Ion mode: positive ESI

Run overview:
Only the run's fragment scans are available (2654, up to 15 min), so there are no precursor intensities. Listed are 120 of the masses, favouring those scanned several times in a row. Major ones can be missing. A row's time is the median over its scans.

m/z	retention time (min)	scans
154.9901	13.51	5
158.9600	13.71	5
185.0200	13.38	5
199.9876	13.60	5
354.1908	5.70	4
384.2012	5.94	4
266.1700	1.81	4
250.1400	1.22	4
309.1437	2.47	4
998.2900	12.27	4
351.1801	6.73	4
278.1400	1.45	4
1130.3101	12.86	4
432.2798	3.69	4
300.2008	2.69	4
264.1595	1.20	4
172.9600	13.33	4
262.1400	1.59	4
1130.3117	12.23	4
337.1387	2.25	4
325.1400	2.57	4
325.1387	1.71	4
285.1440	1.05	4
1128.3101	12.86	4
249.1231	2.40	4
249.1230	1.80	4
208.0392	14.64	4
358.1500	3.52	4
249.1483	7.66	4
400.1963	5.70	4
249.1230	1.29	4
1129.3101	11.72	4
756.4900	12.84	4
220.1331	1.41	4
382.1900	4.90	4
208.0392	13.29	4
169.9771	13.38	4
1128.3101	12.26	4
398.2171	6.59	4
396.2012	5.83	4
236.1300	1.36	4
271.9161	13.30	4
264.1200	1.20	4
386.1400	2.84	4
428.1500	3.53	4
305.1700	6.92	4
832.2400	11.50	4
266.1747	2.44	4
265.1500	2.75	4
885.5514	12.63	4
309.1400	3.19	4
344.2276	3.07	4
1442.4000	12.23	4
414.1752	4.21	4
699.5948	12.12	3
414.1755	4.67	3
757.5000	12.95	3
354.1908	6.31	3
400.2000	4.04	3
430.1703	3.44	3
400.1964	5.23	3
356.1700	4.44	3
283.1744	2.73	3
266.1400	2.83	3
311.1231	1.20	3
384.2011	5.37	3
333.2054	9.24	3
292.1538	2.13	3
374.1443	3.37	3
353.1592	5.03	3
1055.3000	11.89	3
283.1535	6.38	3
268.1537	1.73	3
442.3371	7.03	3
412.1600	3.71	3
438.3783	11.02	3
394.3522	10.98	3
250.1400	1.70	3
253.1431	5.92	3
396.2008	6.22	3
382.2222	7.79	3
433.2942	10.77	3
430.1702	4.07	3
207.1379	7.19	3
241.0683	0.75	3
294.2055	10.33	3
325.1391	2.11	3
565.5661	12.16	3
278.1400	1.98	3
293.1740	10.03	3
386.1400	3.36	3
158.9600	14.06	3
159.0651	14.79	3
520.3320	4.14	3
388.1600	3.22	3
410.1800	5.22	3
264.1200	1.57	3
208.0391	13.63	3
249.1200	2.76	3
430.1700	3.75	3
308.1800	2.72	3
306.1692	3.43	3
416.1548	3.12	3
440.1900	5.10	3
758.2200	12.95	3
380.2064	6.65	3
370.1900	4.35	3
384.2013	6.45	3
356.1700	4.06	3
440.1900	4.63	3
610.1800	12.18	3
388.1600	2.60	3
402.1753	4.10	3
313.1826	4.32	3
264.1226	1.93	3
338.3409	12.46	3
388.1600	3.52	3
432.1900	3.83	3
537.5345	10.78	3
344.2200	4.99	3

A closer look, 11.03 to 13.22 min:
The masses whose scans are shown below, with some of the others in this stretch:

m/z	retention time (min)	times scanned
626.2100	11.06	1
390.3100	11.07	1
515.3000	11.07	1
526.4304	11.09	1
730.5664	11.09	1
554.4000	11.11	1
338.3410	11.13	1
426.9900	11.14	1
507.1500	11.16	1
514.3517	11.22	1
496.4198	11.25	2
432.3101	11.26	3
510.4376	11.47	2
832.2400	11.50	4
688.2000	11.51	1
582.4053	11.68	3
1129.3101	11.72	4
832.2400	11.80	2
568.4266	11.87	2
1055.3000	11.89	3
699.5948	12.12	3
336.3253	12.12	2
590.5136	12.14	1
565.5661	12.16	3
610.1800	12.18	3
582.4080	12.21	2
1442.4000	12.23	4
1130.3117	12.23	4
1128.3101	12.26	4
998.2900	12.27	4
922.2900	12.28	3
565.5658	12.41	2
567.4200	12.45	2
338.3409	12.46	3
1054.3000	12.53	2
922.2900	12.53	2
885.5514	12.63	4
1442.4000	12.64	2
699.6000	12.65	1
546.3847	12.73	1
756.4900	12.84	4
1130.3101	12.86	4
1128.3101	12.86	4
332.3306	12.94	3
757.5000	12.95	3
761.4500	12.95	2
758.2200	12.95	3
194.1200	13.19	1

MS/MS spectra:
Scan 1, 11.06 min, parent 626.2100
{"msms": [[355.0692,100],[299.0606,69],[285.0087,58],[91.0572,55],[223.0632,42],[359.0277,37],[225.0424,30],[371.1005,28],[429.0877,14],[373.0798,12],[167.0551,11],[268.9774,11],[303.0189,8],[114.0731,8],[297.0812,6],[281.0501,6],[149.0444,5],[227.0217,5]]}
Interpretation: Reads as siloxane background ion.

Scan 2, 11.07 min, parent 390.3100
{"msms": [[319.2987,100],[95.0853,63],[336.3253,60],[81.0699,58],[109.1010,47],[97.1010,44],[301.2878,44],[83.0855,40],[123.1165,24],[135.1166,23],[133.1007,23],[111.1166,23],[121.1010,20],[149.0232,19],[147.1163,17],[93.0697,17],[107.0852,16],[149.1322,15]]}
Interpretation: Fragments with one fitting formula: 149.1322 C11H17+, 147.1163 C11H15+, 135.1166 C10H15+, 123.1165 C9H15+, 111.1166 C8H15+, 109.1010 C8H13+, 107.0852 C8H11+, 97.1010 C7H13+, 95.0853 C7H11+, 93.0697 C7H9+, 83.0855 C6H11+, 81.0699 C6H9+.

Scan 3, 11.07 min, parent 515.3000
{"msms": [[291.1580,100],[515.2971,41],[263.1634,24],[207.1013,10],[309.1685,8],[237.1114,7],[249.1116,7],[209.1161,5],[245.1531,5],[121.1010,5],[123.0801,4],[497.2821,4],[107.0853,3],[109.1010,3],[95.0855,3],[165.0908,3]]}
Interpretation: Likely formula C30H42O7 ([M+H]+, ion C30H43O7+).
Fragment ions: 515.2971: C30H43O7+ precursor; 309.1685: C17H25O5+; 291.1580: C17H23O4+; 263.1634: C16H23O3+; 249.1116: C14H17O4+; 245.1531: C16H21O2+; 237.1114: C13H17O4+; 209.1161: C12H17O3+; 207.1013: C12H15O3+
Candidates for C30H42O7 [M+H]+, with the chance of each: Cucurbitacin I, CC(C)(O)C=CC(=O)C(C)(O)C1C(O)CC2(C)C3CC=C4C(C=C(O)C(=O)C4(C)C)C3(C)C(=O)CC12C 23%; none of these 77%

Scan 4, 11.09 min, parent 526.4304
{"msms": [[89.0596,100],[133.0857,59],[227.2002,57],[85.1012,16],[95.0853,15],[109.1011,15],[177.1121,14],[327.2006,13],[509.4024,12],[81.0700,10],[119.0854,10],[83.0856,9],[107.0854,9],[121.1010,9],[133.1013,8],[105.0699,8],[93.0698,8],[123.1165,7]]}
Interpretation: Likely formula C27H56O8 ([M+NH4]+, ion C27H60NO8+). Class: Organooxygen compounds.
Fragment ions: 509.4024: C27H57O8+ loss of NH3; 327.2006: C14H31O8+; 227.2002: C14H27O2+; 123.1165: C9H15+; 119.0854: C9H11+; 109.1011: C8H13+; 107.0854: C8H11+; 105.0699: C8H9+; 95.0853: C7H11+; 93.0698: C7H9+; 85.1012: C6H13+; 83.0856: C6H11+; 81.0700: C6H9+
Candidates for C27H56O8 [M+NH4]+, with the chance of each: CCCCCCCCCCCCCOCCOCCOCCOCCOCCOCCOCCO 45%; CC(C)CCCCCCCCCCOCCOCCOCCOCCOCCOCCOCCO 6%; none of these 49%

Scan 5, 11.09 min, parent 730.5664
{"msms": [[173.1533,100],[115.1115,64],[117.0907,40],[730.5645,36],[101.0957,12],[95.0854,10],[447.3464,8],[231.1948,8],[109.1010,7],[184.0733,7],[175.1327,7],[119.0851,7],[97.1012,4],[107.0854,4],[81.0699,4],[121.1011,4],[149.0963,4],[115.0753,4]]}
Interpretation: Likely formula C37H76O12 ([M+NH4]+, ion C37H80NO12+). Class: Organooxygen compounds.
Fragment ions: 730.5645: C37H80NO12+ precursor; 231.1948: C13H27O3+; 175.1327: C9H19O3+; 173.1533: C10H21O2+; 119.0851: C9H11+; 117.0907: C6H13O2+; 115.1115: C7H15O+; 109.1010: C8H13+; 107.0854: C8H11+; 101.0957: C6H13O+; 97.1012: C7H13+; 95.0854: C7H11+; 81.0699: C6H9+
Candidates for C37H76O12 [M+NH4]+, with the chance of each: CCCCOCC(C)OCC(C)OCC(C)OCC(C)OCC(C)OCC(C)OCC(C)OCC(C)OCC(C)OCC(C)OCC(C)O 38%; CCCCOC(C)COC(C)COC(C)COC(C)COC(C)COC(C)COC(C)COC(C)COC(C)COC(C)COC(C)CO 13%; CCCCOCCCOCCCOCCCOCCCOCCCOCCCOCCCOCCCOCCCOCCCOCCCO 3%; none of these 46%

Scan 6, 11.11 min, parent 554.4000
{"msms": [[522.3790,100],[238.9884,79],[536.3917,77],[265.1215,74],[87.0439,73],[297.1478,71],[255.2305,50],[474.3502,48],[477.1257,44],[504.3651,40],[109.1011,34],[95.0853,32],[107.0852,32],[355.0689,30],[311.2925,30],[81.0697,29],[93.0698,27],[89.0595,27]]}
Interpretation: Fragments with one fitting formula: 109.1011 C8H13+, 107.0852 C8H11+, 95.0853 C7H11+, 93.0698 C7H9+, 89.0595 C4H9O2+, 87.0439 C4H7O2+, 81.0697 C6H9+. Commonly read as 89.0595 (polyethylene glycol unit), though other structures fit.

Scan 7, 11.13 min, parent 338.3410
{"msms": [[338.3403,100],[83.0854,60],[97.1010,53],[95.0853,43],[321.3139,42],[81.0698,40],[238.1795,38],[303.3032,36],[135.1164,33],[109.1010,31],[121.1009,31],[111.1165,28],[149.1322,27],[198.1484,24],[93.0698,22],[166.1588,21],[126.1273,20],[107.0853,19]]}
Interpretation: Likely formula C22H43NO ([M+H]+, ion C22H44NO+). Class: Fatty Acyls.
Fragment ions: 338.3403: C22H44NO+ precursor; 321.3139: C22H41O+ loss of NH3; 303.3032: C22H39+ loss of H2O + NH3; 166.1588: C11H20N+; 149.1322: C11H17+; 135.1164: C10H15+; 126.1273: C8H16N+; 111.1165: C8H15+; 109.1010: C8H13+; 107.0853: C8H11+; 97.1010: C7H13+; 95.0853: C7H11+; 93.0698: C7H9+; 83.0854: C6H11+; 81.0698: C6H9+

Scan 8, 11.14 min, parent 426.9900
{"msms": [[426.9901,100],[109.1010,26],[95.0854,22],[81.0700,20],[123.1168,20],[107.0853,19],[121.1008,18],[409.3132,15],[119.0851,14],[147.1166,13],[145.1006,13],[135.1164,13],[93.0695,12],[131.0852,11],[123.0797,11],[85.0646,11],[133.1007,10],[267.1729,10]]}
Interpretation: Fragments with one fitting formula: 147.1166 C11H15+, 135.1164 C10H15+, 131.0852 C10H11+, 123.1168 C9H15+, 119.0851 C9H11+, 109.1010 C8H13+, 107.0853 C8H11+, 95.0854 C7H11+, 93.0695 C7H9+, 85.0646 C5H9O+, 81.0700 C6H9+.

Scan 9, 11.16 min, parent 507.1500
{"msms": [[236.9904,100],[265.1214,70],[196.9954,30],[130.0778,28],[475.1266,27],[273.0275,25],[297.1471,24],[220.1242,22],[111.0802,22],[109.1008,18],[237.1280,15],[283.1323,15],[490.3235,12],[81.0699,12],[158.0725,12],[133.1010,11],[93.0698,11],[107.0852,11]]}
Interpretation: Likely calcium adduct ion: CaC15H35N2O12S+.

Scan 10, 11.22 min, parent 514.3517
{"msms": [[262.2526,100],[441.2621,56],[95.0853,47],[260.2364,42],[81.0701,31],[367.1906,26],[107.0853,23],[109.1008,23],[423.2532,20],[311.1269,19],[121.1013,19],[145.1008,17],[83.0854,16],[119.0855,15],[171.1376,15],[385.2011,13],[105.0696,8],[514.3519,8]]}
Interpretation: Tentative composition C31H48NO5+.
Fragment ions: 514.3519: C31H48NO5+ precursor; 441.2621: C27H37O5+ loss of C4H11N; 385.2011: C23H29O5+; 262.2526: C18H32N+; 260.2364: C18H30N+; 171.1376: C10H19O2+; 119.0855: C9H11+; 109.1008: C8H13+; 107.0853: C8H11+; 105.0696: C8H9+; 95.0853: C7H11+; 83.0854: C6H11+; 81.0701: C6H9+

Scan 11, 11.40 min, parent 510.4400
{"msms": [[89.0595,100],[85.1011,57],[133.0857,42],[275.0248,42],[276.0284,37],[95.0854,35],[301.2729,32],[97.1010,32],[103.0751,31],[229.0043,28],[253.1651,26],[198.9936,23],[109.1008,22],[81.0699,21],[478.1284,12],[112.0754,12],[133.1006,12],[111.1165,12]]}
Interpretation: Fragments with one fitting formula: 112.0754 C6H10NO+, 111.1165 C8H15+, 109.1008 C8H13+, 103.0751 C5H11O2+, 97.1010 C7H13+, 95.0854 C7H11+, 89.0595 C4H9O2+, 85.1011 C6H13+, 81.0699 C6H9+. Commonly read as 89.0595 (polyethylene glycol unit), though other structures fit.

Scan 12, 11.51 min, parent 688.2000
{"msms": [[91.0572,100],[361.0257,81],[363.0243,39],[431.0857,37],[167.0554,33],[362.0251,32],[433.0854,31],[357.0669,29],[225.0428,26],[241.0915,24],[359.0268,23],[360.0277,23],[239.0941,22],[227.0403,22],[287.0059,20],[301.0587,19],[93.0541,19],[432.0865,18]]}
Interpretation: Fragments with one fitting formula: 93.0541 C3H9O3+.

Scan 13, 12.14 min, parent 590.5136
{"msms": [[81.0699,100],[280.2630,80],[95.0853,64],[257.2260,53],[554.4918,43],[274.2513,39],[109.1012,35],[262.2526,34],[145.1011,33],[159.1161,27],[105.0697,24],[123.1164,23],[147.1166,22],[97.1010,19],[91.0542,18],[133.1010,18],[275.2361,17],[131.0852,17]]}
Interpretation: Tentatively the lipid Cer 37:4;O3 (C37H67NO4, [M+H]+).
Fragment ions: 554.4918: C37H64NO2+ loss of 2 H2O; 280.2630: C18H34NO+; 275.2361: C19H31O+; 274.2513: C19H32N+; 262.2526: C18H32N+; 257.2260: C19H29+; 159.1161: C12H15+; 147.1166: C11H15+; 131.0852: C10H11+; 123.1164: C9H15+; 109.1012: C8H13+; 105.0697: C8H9+; 97.1010: C7H13+; 95.0853: C7H11+; 91.0542: C7H7+; 81.0699: C6H9+

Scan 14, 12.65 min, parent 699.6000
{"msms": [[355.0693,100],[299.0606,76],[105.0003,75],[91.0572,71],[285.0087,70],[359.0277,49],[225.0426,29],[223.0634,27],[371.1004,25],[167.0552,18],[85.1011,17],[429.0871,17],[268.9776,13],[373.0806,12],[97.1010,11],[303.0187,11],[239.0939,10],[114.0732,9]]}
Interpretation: Fragments with one fitting formula: 97.1010 C7H13+, 85.1011 C6H13+.

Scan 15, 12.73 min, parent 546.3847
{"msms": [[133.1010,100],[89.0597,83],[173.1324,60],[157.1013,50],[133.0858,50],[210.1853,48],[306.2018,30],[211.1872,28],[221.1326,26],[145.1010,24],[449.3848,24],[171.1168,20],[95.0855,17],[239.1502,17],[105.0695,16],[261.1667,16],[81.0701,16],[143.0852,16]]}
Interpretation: Fragments with one fitting formula: 173.1324 C13H17+, 171.1168 C13H15+, 157.1013 C12H13+, 143.0852 C11H11+, 105.0695 C8H9+, 95.0855 C7H11+, 89.0597 C4H9O2+, 81.0701 C6H9+. Commonly read as 89.0597 (polyethylene glycol unit), though other structures fit.

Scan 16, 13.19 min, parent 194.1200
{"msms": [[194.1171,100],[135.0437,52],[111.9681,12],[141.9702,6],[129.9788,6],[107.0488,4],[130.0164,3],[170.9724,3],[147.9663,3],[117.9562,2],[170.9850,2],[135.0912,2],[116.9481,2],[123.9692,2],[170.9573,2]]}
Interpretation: The ion is C11H16NO2+.
Fragment ions: 194.1171: C11H16NO2+ precursor; 135.0437: C8H7O2+ loss of C3H9N; 107.0488: C7H7O+ loss of C4H9NO

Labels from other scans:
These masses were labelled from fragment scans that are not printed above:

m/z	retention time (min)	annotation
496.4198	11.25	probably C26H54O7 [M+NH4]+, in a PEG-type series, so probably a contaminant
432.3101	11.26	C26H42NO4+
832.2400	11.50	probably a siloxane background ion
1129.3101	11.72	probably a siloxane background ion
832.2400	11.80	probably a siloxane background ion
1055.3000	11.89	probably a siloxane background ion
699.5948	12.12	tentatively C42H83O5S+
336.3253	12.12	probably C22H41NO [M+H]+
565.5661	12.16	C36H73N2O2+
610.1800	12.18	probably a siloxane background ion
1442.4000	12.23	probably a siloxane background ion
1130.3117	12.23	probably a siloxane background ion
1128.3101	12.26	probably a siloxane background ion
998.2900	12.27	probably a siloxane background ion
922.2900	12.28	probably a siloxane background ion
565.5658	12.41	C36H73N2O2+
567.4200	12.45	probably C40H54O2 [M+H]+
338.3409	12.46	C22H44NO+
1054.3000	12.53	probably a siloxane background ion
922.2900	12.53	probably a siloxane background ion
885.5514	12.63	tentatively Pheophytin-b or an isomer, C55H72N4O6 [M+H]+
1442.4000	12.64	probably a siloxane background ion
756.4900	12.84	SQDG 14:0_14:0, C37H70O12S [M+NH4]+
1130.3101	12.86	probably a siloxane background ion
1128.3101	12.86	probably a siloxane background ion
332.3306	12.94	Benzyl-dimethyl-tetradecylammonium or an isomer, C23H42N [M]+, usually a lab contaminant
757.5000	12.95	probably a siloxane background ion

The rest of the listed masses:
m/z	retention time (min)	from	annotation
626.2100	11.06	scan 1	probably a siloxane background ion
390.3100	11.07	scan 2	no label
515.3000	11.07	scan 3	probably C30H42O7 [M+H]+
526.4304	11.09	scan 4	probably C27H56O8 [M+NH4]+, in a PEG-type series, so probably a contaminant
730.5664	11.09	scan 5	probably C37H76O12 [M+NH4]+
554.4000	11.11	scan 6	no label
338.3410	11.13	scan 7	probably C22H43NO [M+H]+
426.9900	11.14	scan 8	no label
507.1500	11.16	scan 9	probably a calcium adduct ion
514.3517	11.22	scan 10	tentatively C31H48NO5+
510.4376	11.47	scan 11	no label
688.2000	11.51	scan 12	no label
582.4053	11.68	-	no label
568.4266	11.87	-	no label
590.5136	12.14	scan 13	tentatively Cer 37:4;O3, C37H67NO4 [M+H]+
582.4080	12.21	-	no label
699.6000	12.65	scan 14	no label
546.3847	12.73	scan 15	no label
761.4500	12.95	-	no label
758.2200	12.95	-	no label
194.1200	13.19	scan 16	C11H16NO2+